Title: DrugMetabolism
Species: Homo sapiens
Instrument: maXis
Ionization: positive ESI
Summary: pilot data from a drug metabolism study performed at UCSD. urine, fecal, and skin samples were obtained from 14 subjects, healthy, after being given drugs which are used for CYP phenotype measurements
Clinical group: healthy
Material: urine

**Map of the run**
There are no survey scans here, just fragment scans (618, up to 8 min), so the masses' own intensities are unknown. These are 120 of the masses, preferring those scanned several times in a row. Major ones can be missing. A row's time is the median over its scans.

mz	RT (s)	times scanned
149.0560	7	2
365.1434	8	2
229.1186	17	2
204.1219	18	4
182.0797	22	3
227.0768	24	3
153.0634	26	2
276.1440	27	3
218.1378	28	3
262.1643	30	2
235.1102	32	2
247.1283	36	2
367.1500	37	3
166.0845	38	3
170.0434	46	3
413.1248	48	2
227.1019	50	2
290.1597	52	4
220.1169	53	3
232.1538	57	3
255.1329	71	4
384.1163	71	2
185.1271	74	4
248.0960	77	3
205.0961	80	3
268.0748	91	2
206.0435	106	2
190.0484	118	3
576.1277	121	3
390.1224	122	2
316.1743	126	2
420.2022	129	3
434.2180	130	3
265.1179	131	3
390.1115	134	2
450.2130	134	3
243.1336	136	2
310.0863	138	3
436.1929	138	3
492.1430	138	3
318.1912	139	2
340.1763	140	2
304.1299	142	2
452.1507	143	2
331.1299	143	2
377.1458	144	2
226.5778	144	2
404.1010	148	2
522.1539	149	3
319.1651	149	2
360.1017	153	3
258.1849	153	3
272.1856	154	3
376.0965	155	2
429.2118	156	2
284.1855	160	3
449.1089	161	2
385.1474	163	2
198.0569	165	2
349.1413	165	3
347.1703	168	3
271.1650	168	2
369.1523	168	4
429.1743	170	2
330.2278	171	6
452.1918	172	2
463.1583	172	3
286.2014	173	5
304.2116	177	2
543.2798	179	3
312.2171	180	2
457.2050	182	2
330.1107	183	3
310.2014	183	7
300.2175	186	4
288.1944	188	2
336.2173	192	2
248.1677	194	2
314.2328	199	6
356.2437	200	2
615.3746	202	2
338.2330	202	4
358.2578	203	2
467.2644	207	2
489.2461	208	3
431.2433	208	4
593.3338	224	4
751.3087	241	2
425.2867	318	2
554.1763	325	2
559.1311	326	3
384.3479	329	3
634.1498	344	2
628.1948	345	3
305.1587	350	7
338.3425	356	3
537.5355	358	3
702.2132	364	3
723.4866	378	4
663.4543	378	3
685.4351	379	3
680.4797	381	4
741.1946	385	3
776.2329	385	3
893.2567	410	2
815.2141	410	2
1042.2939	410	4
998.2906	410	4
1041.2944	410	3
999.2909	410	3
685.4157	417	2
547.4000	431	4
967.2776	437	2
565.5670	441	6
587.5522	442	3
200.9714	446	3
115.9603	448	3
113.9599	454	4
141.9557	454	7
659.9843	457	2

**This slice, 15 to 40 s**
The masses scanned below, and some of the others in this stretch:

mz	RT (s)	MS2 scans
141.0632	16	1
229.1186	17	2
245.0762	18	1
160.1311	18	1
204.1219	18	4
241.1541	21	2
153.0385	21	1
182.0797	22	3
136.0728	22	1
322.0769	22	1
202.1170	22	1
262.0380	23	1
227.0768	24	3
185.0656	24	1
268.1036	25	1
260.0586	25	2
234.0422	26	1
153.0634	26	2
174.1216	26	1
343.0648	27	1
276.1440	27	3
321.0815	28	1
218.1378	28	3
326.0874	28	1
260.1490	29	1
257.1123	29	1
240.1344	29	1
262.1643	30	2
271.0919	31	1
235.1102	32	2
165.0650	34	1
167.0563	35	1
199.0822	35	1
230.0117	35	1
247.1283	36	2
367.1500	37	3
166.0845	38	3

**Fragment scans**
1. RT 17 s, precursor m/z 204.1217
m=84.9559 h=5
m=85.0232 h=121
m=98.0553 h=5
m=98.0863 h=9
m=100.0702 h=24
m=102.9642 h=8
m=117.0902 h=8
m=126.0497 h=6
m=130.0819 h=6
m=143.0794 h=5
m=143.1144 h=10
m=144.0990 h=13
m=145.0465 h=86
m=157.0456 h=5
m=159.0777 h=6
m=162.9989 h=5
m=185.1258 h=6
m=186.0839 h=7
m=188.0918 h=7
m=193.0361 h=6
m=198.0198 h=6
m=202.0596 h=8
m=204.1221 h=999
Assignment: Composition C9H18NO4+; not identified further.

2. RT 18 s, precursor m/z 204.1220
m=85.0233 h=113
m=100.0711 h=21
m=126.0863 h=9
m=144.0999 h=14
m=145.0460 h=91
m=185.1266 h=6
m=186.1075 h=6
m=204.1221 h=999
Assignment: Composition C9H18NO4+; not identified further.

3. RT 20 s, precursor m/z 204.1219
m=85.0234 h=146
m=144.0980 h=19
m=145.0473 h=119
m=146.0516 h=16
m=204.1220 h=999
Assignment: Composition C9H18NO4+; not identified further.

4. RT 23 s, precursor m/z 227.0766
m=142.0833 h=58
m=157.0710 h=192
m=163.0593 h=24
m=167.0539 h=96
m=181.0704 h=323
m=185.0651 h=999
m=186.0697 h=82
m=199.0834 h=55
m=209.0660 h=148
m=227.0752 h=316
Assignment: Likely 5-Acetylamino-6-formylamino-3-methyluracil, CC(=O)Nc1c(NC=O)[nH]c(=O)n(C)c1=O (C8H10N4O4, [M+H]+). Likely class: Organonitrogen compounds.
Ranked candidates for C8H10N4O4 [M+H]+:
  5-Acetylamino-6-formylamino-3-methyluracil, CC(=O)Nc1c(NC=O)[nH]c(=O)n(C)c1=O 0.79
  something else 0.21
Assigned peaks:
  157.0710 = C5H9N4O2+
  167.0539 = C6H7N4O2+
  181.0704 = C7H9N4O2+
  185.0651 = C6H9N4O3+
  199.0834 = C7H11N4O3+
  209.0660 = C8H9N4O3+
  227.0752 = C8H11N4O4+ precursor

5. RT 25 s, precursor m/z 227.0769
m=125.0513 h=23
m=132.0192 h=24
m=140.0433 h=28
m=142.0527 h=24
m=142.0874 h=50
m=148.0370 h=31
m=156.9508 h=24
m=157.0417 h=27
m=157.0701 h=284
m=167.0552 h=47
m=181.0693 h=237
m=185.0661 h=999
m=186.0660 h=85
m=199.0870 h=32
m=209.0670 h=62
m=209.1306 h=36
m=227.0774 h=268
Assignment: Likely 5-Acetylamino-6-formylamino-3-methyluracil, CC(=O)Nc1c(NC=O)[nH]c(=O)n(C)c1=O (C8H10N4O4, [M+H]+).
Ranked candidates for C8H10N4O4 [M+H]+:
  5-Acetylamino-6-formylamino-3-methyluracil, CC(=O)Nc1c(NC=O)[nH]c(=O)n(C)c1=O 0.78
  something else 0.22
Assigned peaks:
  157.0701 = C5H9N4O2+
  167.0552 = C6H7N4O2+
  181.0693 = C7H9N4O2+
  185.0661 = C6H9N4O3+
  209.0670 = C8H9N4O3+
  227.0774 = C8H11N4O4+ precursor

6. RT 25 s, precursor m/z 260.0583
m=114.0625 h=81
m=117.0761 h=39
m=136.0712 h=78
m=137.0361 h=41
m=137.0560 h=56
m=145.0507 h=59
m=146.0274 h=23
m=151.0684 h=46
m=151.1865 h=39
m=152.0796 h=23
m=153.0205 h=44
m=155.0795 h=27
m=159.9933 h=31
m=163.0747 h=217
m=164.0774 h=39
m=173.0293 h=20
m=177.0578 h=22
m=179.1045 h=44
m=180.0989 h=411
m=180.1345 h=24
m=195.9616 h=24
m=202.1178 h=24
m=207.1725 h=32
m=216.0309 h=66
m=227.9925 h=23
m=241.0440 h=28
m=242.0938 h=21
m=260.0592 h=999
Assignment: Composition C10H14NO5S+; not identified further. This scan alone may not settle the call.

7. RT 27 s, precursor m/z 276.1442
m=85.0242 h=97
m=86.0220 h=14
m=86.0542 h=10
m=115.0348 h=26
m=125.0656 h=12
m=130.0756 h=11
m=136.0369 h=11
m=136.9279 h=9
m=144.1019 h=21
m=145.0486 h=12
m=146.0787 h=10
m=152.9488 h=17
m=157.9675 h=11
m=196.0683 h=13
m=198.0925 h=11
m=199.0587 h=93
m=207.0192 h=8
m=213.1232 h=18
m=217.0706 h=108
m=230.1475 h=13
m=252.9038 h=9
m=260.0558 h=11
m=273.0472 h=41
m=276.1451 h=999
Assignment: Tentatively the lipid CAR 5:1;O2 (C12H21NO6, [M+H]+).
Assigned peaks:
  86.0220 = C3H4NO2+
  144.1019 = C7H14NO2+
  145.0486 = C6H9O4+
  199.0587 = C9H11O5+
  217.0706 = C9H13O6+
  276.1451 = C12H22NO6+ precursor

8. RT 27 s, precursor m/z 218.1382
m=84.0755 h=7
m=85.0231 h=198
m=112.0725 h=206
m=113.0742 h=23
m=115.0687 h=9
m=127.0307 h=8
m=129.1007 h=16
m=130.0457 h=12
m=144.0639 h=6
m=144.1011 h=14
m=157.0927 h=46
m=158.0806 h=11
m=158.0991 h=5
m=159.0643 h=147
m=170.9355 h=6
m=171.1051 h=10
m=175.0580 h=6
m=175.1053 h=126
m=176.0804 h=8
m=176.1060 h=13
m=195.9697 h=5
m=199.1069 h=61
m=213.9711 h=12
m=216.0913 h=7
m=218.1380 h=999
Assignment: Composition C10H20NO4+; not identified further.

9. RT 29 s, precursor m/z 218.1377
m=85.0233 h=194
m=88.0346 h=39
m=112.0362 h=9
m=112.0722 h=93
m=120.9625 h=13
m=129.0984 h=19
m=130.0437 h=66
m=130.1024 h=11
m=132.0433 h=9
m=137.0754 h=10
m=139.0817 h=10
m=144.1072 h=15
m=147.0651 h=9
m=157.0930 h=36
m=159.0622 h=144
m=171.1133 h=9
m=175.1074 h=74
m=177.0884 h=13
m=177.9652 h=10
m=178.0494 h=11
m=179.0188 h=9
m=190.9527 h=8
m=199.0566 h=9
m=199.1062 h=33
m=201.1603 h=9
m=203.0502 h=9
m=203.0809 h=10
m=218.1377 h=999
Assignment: Composition C10H20NO4+; not identified further.

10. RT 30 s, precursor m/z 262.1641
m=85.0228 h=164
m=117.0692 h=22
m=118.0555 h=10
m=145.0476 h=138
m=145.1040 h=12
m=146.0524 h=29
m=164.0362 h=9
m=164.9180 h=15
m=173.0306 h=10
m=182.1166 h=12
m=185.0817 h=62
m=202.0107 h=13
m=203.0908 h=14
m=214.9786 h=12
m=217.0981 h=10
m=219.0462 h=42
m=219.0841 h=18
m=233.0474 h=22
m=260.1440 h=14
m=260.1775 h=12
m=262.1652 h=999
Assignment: Tentative composition C12H24NO5+.

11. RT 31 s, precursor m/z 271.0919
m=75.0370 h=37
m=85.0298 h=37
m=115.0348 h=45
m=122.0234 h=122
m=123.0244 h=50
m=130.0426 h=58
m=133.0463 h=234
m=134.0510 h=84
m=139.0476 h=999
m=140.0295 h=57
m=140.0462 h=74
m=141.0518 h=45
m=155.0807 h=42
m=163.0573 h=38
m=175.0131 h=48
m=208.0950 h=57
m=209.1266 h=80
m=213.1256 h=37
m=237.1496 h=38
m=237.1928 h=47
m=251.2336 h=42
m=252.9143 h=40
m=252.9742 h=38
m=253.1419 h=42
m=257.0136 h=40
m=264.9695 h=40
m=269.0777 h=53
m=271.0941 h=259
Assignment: C11H15N2O6+; most likely C11H14N2O6 as [M+H]+. No structure assigned. This scan alone may not settle the call.
Ranked candidates for C11H14N2O6 [M+H]+:
  1 Beta-ribofuranosylpyridin-4-one 3-carboxamide, NC(=O)c1cn(C2OC(CO)C(O)C2O)ccc1=O 0.13
  NC(=O)c1cccn(C2OC(CO)C(O)C2O)c1=O 0.05
  something else 0.82
Assigned peaks:
  122.0234 = C6H4NO2+
  155.0807 = C7H11N2O2+
  271.0941 = C11H15N2O6+ precursor

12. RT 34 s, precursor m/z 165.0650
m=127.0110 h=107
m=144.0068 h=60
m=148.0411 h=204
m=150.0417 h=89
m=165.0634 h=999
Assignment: Tentative composition C8H9N2O2+.

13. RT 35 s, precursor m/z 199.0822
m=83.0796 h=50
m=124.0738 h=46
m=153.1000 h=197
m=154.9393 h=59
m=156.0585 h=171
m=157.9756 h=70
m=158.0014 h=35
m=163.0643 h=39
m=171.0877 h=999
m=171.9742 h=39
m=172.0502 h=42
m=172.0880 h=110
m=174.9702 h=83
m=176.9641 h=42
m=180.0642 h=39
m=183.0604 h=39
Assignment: C7H11N4O3+; most likely C7H10N4O3 as [M+H]+. No structure assigned. Likely class: Diazines. This scan alone may not settle the call.
Ranked candidates for C7H10N4O3 [M+H]+:
  6-Amino-5-(N-methylformylamino)-1-methyluracil, CN(C=O)c1c(N)n(C)c(=O)[nH]c1=O 0.20
  something else 0.80
Assigned peaks:
  171.0877 = C6H11N4O2+

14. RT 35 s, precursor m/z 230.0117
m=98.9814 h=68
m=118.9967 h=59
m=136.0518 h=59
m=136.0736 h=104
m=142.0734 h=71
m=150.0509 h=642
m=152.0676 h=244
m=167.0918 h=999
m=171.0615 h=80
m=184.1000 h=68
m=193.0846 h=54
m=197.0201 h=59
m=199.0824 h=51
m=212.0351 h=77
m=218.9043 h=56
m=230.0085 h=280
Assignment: Tentative composition C8H8NO5S+. This scan alone may not settle the call. Much of the strong signal is not assigned to this ion.

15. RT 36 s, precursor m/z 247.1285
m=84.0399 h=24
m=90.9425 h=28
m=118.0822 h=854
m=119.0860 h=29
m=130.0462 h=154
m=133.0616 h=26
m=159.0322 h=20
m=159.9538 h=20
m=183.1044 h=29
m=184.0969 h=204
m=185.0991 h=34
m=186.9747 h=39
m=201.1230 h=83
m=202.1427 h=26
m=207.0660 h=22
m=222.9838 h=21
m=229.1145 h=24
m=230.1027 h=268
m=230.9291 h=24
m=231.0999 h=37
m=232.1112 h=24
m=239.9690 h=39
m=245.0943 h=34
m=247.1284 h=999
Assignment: Composition C10H19N2O5+; not identified further. This scan alone may not settle the call.

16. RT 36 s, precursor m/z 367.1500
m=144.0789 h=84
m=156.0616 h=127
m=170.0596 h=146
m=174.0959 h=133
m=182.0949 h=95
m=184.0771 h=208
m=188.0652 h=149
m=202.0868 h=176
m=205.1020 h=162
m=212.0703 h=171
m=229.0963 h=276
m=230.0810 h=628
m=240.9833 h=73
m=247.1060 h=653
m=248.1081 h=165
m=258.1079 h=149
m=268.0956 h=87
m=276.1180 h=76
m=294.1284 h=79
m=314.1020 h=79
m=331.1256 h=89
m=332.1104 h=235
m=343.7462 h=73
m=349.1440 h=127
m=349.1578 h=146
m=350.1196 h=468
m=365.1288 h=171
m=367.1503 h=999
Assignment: Precursor loses NH3 to 350.1196, H2O + NH3 to 332.1104, 2 H2O to 331.1256. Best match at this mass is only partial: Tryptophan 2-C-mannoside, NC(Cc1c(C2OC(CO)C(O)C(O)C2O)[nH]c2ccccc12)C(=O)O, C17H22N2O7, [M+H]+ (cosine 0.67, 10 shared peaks).

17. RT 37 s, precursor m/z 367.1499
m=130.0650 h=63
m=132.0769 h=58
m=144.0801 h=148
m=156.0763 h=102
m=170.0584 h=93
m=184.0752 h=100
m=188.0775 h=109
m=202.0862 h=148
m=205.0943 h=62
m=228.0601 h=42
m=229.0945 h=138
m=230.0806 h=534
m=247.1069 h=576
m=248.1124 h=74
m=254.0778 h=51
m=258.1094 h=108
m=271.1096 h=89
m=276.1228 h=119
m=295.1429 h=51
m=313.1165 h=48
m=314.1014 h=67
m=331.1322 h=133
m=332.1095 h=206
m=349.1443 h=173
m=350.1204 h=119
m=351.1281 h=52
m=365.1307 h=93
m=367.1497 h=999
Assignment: [M+H]+ of C17H22N2O7; a weak lead is Tryptophan 2-C-mannoside, NC(Cc1c(C2OC(CO)C(O)C(O)C2O)[nH]c2ccccc12)C(=O)O or something close to it.
Ranked candidates for C17H22N2O7 [M+H]+:
  Tryptophan 2-C-mannoside, NC(Cc1c(C2OC(CO)C(O)C(O)C2O)[nH]c2ccccc12)C(=O)O 0.40
  O=C(O)C1Cc2c([nH]c3ccccc23)C(C(O)C(O)C(O)C(O)CO)N1 0.09
  something else 0.51
Assigned peaks:
  130.0650 = C9H8N+
  144.0801 = C10H10N+
  170.0584 = C11H8NO+
  184.0752 = C12H10NO+
  202.0862 = C12H12NO2+
  229.0945 = C13H13N2O2+
  230.0806 = C13H12NO3+
  247.1069 = C13H15N2O3+
  258.1094 = C15H16NO3+
  276.1228 = C15H18NO4+
  313.1165 = C17H17N2O4+
  314.1014 = C17H16NO5+
  332.1095 = C17H18NO6+
  350.1204 = C17H20NO7+
  367.1497 = C17H23N2O7+ precursor

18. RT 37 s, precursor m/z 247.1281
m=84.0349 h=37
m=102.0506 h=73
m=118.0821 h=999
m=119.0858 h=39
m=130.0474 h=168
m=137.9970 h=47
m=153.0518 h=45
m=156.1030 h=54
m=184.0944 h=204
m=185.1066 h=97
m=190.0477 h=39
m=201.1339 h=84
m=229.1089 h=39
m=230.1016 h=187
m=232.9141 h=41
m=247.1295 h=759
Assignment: Composition C10H19N2O5+; not identified further. This scan alone may not settle the call.

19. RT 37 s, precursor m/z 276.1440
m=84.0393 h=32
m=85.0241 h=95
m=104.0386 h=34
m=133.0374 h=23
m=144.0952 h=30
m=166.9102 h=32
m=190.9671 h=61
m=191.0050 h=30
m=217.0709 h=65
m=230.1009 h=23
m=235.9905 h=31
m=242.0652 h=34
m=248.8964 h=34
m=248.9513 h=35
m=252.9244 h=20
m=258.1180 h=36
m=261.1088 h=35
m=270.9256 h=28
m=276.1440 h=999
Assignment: Tentative composition C12H22NO6+. This scan alone may not settle the call.

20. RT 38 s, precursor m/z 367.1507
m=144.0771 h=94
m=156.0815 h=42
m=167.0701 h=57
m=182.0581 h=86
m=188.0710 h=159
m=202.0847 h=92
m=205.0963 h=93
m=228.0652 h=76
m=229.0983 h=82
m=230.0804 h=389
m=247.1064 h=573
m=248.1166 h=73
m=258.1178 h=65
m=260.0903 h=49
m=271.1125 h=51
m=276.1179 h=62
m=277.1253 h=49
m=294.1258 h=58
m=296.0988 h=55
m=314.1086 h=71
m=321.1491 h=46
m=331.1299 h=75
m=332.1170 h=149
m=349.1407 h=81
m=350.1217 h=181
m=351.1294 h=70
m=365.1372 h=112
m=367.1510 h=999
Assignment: [M+H]+ of C17H22N2O7; a weak lead is Tryptophan 2-C-mannoside, NC(Cc1c(C2OC(CO)C(O)C(O)C2O)[nH]c2ccccc12)C(=O)O or something close to it.
Ranked candidates for C17H22N2O7 [M+H]+:
  Tryptophan 2-C-mannoside, NC(Cc1c(C2OC(CO)C(O)C(O)C2O)[nH]c2ccccc12)C(=O)O 0.40
  O=C(O)C1Cc2c([nH]c3ccccc23)C(C(O)C(O)C(O)C(O)CO)N1 0.09
  something else 0.51
Assigned peaks:
  156.0815 = C11H10N+
  167.0701 = C9H11O3+
  182.0581 = C12H8NO+
  188.0710 = C11H10NO2+
  202.0847 = C12H12NO2+
  205.0963 = C11H13N2O2+
  229.0983 = C13H13N2O2+
  230.0804 = C13H12NO3+
  247.1064 = C13H15N2O3+
  260.0903 = C14H14NO4+
  331.1299 = C17H19N2O5+
  349.1407 = C17H21N2O6+
  350.1217 = C17H20NO7+
  367.1510 = C17H23N2O7+ precursor

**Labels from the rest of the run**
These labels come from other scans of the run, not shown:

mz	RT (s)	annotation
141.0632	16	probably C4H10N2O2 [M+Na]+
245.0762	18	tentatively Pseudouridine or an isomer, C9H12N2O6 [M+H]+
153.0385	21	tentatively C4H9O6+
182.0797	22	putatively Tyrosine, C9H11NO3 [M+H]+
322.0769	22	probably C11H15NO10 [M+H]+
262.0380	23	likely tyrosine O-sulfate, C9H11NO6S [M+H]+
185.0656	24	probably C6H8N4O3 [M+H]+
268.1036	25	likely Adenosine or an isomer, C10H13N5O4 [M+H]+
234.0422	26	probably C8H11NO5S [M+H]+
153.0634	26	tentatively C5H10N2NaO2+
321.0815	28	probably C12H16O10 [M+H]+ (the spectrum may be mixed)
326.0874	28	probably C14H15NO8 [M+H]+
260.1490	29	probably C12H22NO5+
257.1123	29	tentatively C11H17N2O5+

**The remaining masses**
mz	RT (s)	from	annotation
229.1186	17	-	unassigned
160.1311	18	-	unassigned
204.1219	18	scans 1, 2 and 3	probably C9H18NO4+
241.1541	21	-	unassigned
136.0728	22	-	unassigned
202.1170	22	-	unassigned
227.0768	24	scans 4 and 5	likely 5-Acetylamino-6-formylamino-3-methyluracil, C8H10N4O4 [M+H]+
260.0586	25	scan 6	probably C10H14NO5S+
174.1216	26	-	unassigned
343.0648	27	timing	probably [M+Na]+ of the molecule that gives 321.0815 (C12H16O10)
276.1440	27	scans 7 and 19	tentatively CAR 5:1;O2, C12H21NO6 [M+H]+
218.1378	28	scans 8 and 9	probably C10H20NO4+
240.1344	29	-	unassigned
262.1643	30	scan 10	tentatively C12H24NO5+
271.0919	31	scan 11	probably C11H14N2O6 [M+H]+
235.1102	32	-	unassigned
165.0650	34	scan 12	tentatively C8H9N2O2+
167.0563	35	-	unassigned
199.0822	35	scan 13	probably C7H10N4O3 [M+H]+
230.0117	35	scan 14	tentatively C8H8NO5S+ (the spectrum may be mixed)
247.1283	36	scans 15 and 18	probably C10H19N2O5+
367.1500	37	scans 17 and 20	tentatively Tryptophan 2-C-mannoside or an isomer, C17H22N2O7 [M+H]+
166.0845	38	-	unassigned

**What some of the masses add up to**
- At 28 s, 2 masses probably come from one molecule, C12H16O10: 321.0815 [M+H]+ and 343.0648 [M+Na]+.